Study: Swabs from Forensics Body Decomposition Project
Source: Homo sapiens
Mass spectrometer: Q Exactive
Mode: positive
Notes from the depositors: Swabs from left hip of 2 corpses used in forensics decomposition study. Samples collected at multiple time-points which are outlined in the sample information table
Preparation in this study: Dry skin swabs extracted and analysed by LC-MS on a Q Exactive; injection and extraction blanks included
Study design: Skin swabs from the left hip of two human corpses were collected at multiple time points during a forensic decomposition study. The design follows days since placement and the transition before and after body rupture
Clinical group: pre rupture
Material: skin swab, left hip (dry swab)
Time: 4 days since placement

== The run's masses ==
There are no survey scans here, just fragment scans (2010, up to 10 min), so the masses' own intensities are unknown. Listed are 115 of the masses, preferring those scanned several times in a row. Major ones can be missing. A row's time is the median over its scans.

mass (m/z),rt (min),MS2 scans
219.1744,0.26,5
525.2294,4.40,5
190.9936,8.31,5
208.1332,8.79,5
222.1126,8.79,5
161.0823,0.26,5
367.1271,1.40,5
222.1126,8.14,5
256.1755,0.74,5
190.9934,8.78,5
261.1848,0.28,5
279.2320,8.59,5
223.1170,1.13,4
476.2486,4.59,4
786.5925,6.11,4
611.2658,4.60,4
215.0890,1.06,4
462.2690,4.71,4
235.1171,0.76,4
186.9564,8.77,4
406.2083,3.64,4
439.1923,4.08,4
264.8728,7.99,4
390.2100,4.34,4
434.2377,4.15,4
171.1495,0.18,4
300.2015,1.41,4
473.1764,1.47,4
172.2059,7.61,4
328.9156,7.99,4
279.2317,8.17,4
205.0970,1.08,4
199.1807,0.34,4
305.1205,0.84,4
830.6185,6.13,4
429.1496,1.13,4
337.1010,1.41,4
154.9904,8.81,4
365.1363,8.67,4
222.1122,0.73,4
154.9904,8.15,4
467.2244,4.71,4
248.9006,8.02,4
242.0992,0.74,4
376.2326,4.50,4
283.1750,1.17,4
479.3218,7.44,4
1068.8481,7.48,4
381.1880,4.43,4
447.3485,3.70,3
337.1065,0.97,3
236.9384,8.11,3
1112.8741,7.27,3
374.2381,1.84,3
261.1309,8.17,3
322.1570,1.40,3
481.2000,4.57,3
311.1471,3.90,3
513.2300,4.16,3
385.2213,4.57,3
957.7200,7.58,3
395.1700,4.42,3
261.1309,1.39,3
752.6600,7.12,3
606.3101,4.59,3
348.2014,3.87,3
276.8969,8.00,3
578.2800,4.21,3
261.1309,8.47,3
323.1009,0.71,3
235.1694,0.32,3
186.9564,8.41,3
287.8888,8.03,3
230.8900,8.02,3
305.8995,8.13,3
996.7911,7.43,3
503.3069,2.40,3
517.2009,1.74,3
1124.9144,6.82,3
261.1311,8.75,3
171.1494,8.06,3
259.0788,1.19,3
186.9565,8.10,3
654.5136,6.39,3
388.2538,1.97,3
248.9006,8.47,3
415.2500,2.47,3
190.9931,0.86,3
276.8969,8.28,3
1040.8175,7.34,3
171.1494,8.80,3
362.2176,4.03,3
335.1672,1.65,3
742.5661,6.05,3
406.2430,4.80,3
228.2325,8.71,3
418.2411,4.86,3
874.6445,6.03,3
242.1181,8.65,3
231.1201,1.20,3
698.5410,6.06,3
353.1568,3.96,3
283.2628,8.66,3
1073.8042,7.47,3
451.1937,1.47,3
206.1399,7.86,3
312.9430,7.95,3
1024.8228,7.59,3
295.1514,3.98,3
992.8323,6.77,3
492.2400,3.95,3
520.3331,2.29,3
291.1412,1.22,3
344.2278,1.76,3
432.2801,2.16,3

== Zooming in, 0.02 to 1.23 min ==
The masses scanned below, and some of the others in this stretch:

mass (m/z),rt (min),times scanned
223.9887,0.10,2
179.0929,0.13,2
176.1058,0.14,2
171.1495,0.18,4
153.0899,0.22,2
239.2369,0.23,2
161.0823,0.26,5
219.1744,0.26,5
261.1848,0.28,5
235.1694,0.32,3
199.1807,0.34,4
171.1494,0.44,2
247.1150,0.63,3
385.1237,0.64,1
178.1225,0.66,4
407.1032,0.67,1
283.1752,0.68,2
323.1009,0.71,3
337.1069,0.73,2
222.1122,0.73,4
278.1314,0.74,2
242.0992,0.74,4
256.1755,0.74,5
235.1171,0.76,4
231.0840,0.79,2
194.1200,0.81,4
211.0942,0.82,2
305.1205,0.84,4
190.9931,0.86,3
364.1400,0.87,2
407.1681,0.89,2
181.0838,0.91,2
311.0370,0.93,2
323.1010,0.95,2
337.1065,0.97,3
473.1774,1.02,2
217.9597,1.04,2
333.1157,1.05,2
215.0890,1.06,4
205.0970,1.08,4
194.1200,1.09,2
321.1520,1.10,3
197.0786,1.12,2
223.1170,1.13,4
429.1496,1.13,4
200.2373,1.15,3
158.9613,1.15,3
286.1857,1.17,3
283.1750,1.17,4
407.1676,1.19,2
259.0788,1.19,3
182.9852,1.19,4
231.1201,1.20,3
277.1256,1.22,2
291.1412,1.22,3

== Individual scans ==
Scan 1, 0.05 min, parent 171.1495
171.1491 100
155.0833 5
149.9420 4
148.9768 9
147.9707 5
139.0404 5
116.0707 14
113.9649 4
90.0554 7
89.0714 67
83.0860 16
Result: Likely formula C9H18N2O ([M+H]+, ion C9H19N2O+).
Peak formulas, by exact mass:
171.1491 C9H19N2O+ precursor
89.0714 C3H9N2O+
83.0860 C6H11+

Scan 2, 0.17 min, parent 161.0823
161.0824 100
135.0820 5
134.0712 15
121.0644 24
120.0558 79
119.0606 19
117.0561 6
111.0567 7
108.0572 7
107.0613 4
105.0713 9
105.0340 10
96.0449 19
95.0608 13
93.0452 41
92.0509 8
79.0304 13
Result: Ion formula C8H9N4+; adduct and structure open.
Peak formulas, by exact mass:
161.0824 C8H9N4+ precursor
134.0712 C7H8N3+
121.0644 C6H7N3+•
120.0558 C6H6N3+
119.0606 C7H7N2+
107.0613 C6H7N2+
95.0608 C5H7N2+
93.0452 C5H5N2+

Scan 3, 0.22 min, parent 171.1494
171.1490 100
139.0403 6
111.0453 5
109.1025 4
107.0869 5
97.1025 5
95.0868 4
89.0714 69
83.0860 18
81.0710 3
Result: Likely formula C9H18N2O ([M+H]+, ion C9H19N2O+).
Peak formulas, by exact mass:
171.1490 C9H19N2O+ precursor
109.1025 C8H13+
89.0714 C3H9N2O+
83.0860 C6H11+
81.0710 C6H9+
Ranked candidates for C9H18N2O [M+H]+:
25% 3-Cyclohexyl-1,1-dimethylurea, CN(C)C(=O)NC1CCCCC1
5% 1-Cyclohexyl-3-ethylurea, CCNC(=O)NC1CCCCC1
70% not listed

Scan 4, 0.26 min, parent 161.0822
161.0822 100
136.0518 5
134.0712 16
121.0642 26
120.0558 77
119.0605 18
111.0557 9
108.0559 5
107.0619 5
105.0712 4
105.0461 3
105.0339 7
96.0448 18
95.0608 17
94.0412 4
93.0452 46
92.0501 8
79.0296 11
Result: Ion formula C8H9N4+; adduct and structure open.
Peak formulas, by exact mass:
161.0822 C8H9N4+ precursor
134.0712 C7H8N3+
121.0642 C6H7N3+•
120.0558 C6H6N3+
119.0605 C7H7N2+
108.0559 C5H6N3+
95.0608 C5H7N2+
94.0412 C4H4N3+
93.0452 C5H5N2+
92.0501 C6H6N+
79.0296 C4H3N2+

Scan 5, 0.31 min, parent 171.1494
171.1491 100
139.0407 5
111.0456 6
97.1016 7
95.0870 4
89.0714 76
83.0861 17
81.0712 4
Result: Likely formula C9H18N2O ([M+H]+, ion C9H19N2O+).
Peak formulas, by exact mass:
171.1491 C9H19N2O+ precursor
97.1016 C7H13+
89.0714 C3H9N2O+
83.0861 C6H11+
Ranked candidates for C9H18N2O [M+H]+:
25% 3-Cyclohexyl-1,1-dimethylurea, CN(C)C(=O)NC1CCCCC1
5% 1-Cyclohexyl-3-ethylurea, CCNC(=O)NC1CCCCC1
70% not listed

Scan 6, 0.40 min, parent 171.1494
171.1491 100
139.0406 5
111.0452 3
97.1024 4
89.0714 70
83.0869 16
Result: Likely formula C9H18N2O ([M+H]+, ion C9H19N2O+).
Peak formulas, by exact mass:
171.1491 C9H19N2O+ precursor
97.1024 C7H13+
89.0714 C3H9N2O+
Ranked candidates for C9H18N2O [M+H]+:
25% 3-Cyclohexyl-1,1-dimethylurea, CN(C)C(=O)NC1CCCCC1
5% 1-Cyclohexyl-3-ethylurea, CCNC(=O)NC1CCCCC1
70% not listed

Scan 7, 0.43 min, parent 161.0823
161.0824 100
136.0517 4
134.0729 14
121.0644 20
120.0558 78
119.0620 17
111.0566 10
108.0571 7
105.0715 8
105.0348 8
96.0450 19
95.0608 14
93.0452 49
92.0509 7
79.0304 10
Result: Ion formula C8H9N4+; adduct and structure open.
Peak formulas, by exact mass:
161.0824 C8H9N4+ precursor
121.0644 C6H7N3+•
120.0558 C6H6N3+
95.0608 C5H7N2+
93.0452 C5H5N2+

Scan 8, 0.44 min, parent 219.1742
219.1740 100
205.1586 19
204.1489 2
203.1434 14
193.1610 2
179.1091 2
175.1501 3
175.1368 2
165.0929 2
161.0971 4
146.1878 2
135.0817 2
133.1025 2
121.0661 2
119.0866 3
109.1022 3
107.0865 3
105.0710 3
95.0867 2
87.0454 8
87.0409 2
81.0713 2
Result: Ion formula C15H23O+; adduct and structure open.
Peak formulas, by exact mass:
219.1740 C15H23O+ precursor
205.1586 C14H21O+
203.1434 C14H19O+
161.0971 C11H13O+
135.0817 C9H11O+
121.0661 C8H9O+
119.0866 C9H11+
109.1022 C8H13+
107.0865 C8H11+
105.0710 C8H9+
95.0867 C7H11+
Ranked candidates for C15H24O2 [M+H-H2O]+:
23% 3,5-Di-tert-butyl-4-hydroxybenzyl alcohol, CC(C)(C)c1cc(CO)cc(C(C)(C)C)c1O
9% 2,5-Di-tert-butyl-4-methoxyphenol, COc1cc(C(C)(C)C)c(O)cc1C(C)(C)C
8% 2,6-di-tert-butyl-4-methoxyphenol, COc1cc(C(C)(C)C)c(O)c(C(C)(C)C)c1
60% not listed

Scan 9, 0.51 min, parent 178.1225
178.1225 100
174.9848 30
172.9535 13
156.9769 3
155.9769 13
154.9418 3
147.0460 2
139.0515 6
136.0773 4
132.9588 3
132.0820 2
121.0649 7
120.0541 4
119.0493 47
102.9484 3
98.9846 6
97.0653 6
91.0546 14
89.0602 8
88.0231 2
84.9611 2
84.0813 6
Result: Likely formula C11H15NO ([M+H]+, ion C11H16NO+).
Peak formulas, by exact mass:
178.1225 C11H16NO+ precursor
132.0820 C9H10N+
121.0649 C8H9O+
119.0493 C8H7O+
97.0653 C6H9O+
91.0546 C7H7+
84.0813 C5H10N+

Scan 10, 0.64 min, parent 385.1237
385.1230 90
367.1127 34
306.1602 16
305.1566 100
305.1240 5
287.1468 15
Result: [M+Na]+ of C12H27O10P, probably hexaethylene glycol monophosphate, O=P(O)(O)OCCOCCOCCOCCOCCOCCO. Class: Organic phosphoric acids and derivatives.
Peak formulas, by exact mass:
385.1230 C12H27NaO10P+ precursor
367.1127 C12H25NaO9P+
305.1566 C12H26NaO7+
287.1468 C12H24NaO6+
Ranked candidates for C12H27O10P [M+Na]+:
72% hexaethylene glycol monophosphate, O=P(O)(O)OCCOCCOCCOCCOCCOCCO
28% not listed

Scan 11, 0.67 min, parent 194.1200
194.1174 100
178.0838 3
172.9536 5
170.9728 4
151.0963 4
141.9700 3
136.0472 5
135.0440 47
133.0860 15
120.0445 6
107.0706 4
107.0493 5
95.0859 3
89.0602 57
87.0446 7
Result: Ion formula C11H16NO2+; adduct and structure open.
Peak formulas, by exact mass:
194.1174 C11H16NO2+ precursor
135.0440 C8H7O2+
120.0445 C7H6NO+
107.0493 C7H7O+
95.0859 C7H11+
87.0446 C4H7O2+

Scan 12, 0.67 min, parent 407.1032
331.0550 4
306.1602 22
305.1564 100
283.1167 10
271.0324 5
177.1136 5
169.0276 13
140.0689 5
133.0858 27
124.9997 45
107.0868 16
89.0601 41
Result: Comes out with scan 10, and together they fit one molecule, C12H27O10P, as [M+Na]+ there and [M+2Na-H]+ here. Going by this scan only: Small ions: 107.0868 C8H11+, 89.0601 C4H9O2+. Possible markers: 89.0601 (polyethylene glycol unit).

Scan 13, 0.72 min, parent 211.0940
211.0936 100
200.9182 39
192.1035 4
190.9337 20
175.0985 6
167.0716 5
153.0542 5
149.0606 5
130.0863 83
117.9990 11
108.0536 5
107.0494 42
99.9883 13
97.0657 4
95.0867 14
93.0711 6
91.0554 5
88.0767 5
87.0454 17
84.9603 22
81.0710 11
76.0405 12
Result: Ion formula probably C9H16NaO4+. The call may need more than this one scan. Much of the strong signal is not assigned to this ion.

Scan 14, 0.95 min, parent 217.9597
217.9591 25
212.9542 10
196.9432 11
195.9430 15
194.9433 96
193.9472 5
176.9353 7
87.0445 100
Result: Reads as inorganic or metal-containing ion.

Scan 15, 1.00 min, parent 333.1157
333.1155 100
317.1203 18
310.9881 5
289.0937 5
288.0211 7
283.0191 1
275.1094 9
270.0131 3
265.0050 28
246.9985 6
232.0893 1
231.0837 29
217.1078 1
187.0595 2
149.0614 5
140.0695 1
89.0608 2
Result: Ion formula probably C12H22NaO9+. A better scan would help confirm this.

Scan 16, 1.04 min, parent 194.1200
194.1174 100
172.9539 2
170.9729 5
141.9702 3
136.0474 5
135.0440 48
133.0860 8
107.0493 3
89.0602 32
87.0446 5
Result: Ion formula C11H16NO2+; adduct and structure open.
Peak formulas, by exact mass:
194.1174 C11H16NO2+ precursor
135.0440 C8H7O2+
107.0493 C7H7O+
87.0446 C4H7O2+

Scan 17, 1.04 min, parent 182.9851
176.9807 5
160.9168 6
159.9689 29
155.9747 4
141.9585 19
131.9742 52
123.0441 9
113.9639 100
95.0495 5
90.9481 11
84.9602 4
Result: Reads as inorganic or metal-containing ion.

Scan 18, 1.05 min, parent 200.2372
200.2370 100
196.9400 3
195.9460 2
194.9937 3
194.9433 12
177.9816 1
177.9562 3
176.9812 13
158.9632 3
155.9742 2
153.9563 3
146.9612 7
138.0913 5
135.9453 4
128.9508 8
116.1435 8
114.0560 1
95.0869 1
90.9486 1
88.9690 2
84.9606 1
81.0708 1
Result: Reads as inorganic or metal-containing ion.

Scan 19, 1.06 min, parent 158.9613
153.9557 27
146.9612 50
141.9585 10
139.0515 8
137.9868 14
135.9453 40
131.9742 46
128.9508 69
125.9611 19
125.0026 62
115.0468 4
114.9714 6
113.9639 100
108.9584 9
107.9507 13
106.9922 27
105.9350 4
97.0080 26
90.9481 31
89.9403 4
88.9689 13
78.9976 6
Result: Reads as salt cluster ion.

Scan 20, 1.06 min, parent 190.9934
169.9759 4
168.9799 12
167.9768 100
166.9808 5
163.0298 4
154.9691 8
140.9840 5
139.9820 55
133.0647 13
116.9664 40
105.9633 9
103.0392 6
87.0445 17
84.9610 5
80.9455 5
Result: Reads as inorganic or metal-containing ion.

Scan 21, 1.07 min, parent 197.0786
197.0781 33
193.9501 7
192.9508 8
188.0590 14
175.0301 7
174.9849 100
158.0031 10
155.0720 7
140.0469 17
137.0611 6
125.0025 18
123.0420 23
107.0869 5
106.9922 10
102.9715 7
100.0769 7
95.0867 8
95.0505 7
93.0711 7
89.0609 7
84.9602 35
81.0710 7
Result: Ion formula probably C8H14NaO4+. Much of the strong signal is not assigned to this ion.

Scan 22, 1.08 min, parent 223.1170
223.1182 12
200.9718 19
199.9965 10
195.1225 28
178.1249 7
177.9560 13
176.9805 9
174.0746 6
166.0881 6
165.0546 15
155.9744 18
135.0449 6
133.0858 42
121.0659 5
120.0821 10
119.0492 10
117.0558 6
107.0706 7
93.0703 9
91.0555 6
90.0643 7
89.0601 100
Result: Precursor loses CO to 195.1225. Formula candidates: C9H19O6+, score 0.74. If right, neutral C9H18O6, [M+H]+. Assuming C9H19O6+: fragments: 195.1225 C8H19O5+, 135.0449 C8H7O2+, 121.0659 C8H9O+, 119.0492 C8H7O+, 117.0558 C5H9O3+, 107.0706 C4H11O3+, 93.0703 C7H9+, 91.0555 C7H7+, 89.0601 C4H9O2+.

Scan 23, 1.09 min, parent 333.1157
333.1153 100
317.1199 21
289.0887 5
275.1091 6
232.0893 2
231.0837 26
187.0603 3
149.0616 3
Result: Likely formula C12H22O9 ([M+Na]+, ion C12H22NaO9+).
Peak formulas, by exact mass:
333.1153 C12H22NaO9+ precursor
289.0887 C10H18NaO8+
275.1091 C10H20NaO7+
231.0837 C8H16NaO6+
187.0603 C8H11O5+

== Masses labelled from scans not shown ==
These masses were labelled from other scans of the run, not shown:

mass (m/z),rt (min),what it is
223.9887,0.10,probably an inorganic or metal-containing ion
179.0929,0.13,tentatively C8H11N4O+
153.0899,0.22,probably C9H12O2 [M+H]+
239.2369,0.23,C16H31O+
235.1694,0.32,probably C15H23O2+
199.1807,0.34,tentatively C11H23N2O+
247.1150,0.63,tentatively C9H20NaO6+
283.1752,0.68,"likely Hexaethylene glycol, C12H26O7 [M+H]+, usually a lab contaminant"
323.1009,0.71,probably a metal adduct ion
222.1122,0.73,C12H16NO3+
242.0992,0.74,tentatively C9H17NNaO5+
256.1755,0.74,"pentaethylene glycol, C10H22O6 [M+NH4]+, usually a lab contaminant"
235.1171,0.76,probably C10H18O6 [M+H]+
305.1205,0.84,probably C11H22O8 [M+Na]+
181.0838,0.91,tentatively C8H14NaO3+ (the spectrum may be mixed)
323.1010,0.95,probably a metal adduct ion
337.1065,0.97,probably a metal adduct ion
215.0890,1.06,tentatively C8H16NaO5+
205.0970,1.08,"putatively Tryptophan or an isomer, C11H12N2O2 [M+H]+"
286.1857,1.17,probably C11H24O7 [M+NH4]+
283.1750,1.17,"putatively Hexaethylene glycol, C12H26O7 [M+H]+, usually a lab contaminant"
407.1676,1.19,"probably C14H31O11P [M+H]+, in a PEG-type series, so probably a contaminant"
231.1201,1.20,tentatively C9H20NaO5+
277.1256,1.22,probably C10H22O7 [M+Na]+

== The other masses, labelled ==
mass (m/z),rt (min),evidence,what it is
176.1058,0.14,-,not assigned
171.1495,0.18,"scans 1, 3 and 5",probably C9H18N2O [M+H]+
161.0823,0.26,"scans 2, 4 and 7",C8H9N4+
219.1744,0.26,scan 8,C15H23O+
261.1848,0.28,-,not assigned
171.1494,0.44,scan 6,probably C9H18N2O [M+H]+
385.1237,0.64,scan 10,"likely hexaethylene glycol monophosphate, C12H27O10P [M+Na]+, usually a lab contaminant"
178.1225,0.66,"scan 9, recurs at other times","probably C11H15NO [M+H]+ (perhaps background, or a peak's tail)"
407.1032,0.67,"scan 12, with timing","probably [M+2Na-H]+ of the molecule that gives 385.1237 (likely hexaethylene glycol monophosphate), usually a lab contaminant"
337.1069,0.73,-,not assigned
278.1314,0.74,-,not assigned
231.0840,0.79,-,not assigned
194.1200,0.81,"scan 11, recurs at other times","C11H16NO2+ (perhaps background, or a peak's tail)"
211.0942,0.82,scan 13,tentatively C9H16NaO4+ (the spectrum may be mixed)
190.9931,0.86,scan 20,probably an inorganic or metal-containing ion
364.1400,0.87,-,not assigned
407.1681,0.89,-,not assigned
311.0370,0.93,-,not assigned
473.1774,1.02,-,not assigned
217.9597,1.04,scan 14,probably an inorganic or metal-containing ion
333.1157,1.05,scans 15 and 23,probably C12H22O9 [M+Na]+
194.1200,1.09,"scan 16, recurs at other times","C11H16NO2+ (perhaps background, or a peak's tail)"
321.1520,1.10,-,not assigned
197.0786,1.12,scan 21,tentatively C8H14NaO4+ (the spectrum may be mixed)
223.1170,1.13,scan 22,not assigned
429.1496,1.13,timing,"probably [M+Na]+ of the molecule that gives 407.1676 (C14H31O11P), in a PEG-type series, so probably a contaminant"
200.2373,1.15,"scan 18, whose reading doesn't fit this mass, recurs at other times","not assigned (perhaps background, or a peak's tail)"
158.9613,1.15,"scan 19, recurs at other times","probably a salt cluster ion (perhaps background, or a peak's tail)"
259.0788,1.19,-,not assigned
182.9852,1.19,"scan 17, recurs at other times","probably an inorganic or metal-containing ion (perhaps background, or a peak's tail)"
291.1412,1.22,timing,probably [M+Na]+ of the molecule that gives 286.1857 (C11H24O7)

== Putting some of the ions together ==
- At 0.64 min, 2 masses probably come from one molecule, likely hexaethylene glycol monophosphate (C12H27O10P), usually a lab contaminant: 385.1237 [M+Na]+ and 407.1032 [M+2Na-H]+.
- At 1.17 min, 2 masses probably come from one molecule, C11H24O7: 286.1857 [M+NH4]+ and 291.1412 [M+Na]+.
- At 1.19 min, 2 masses probably come from one molecule, C14H31O11P, in a PEG-type series, so probably a contaminant: 407.1676 [M+H]+ and 429.1496 [M+Na]+.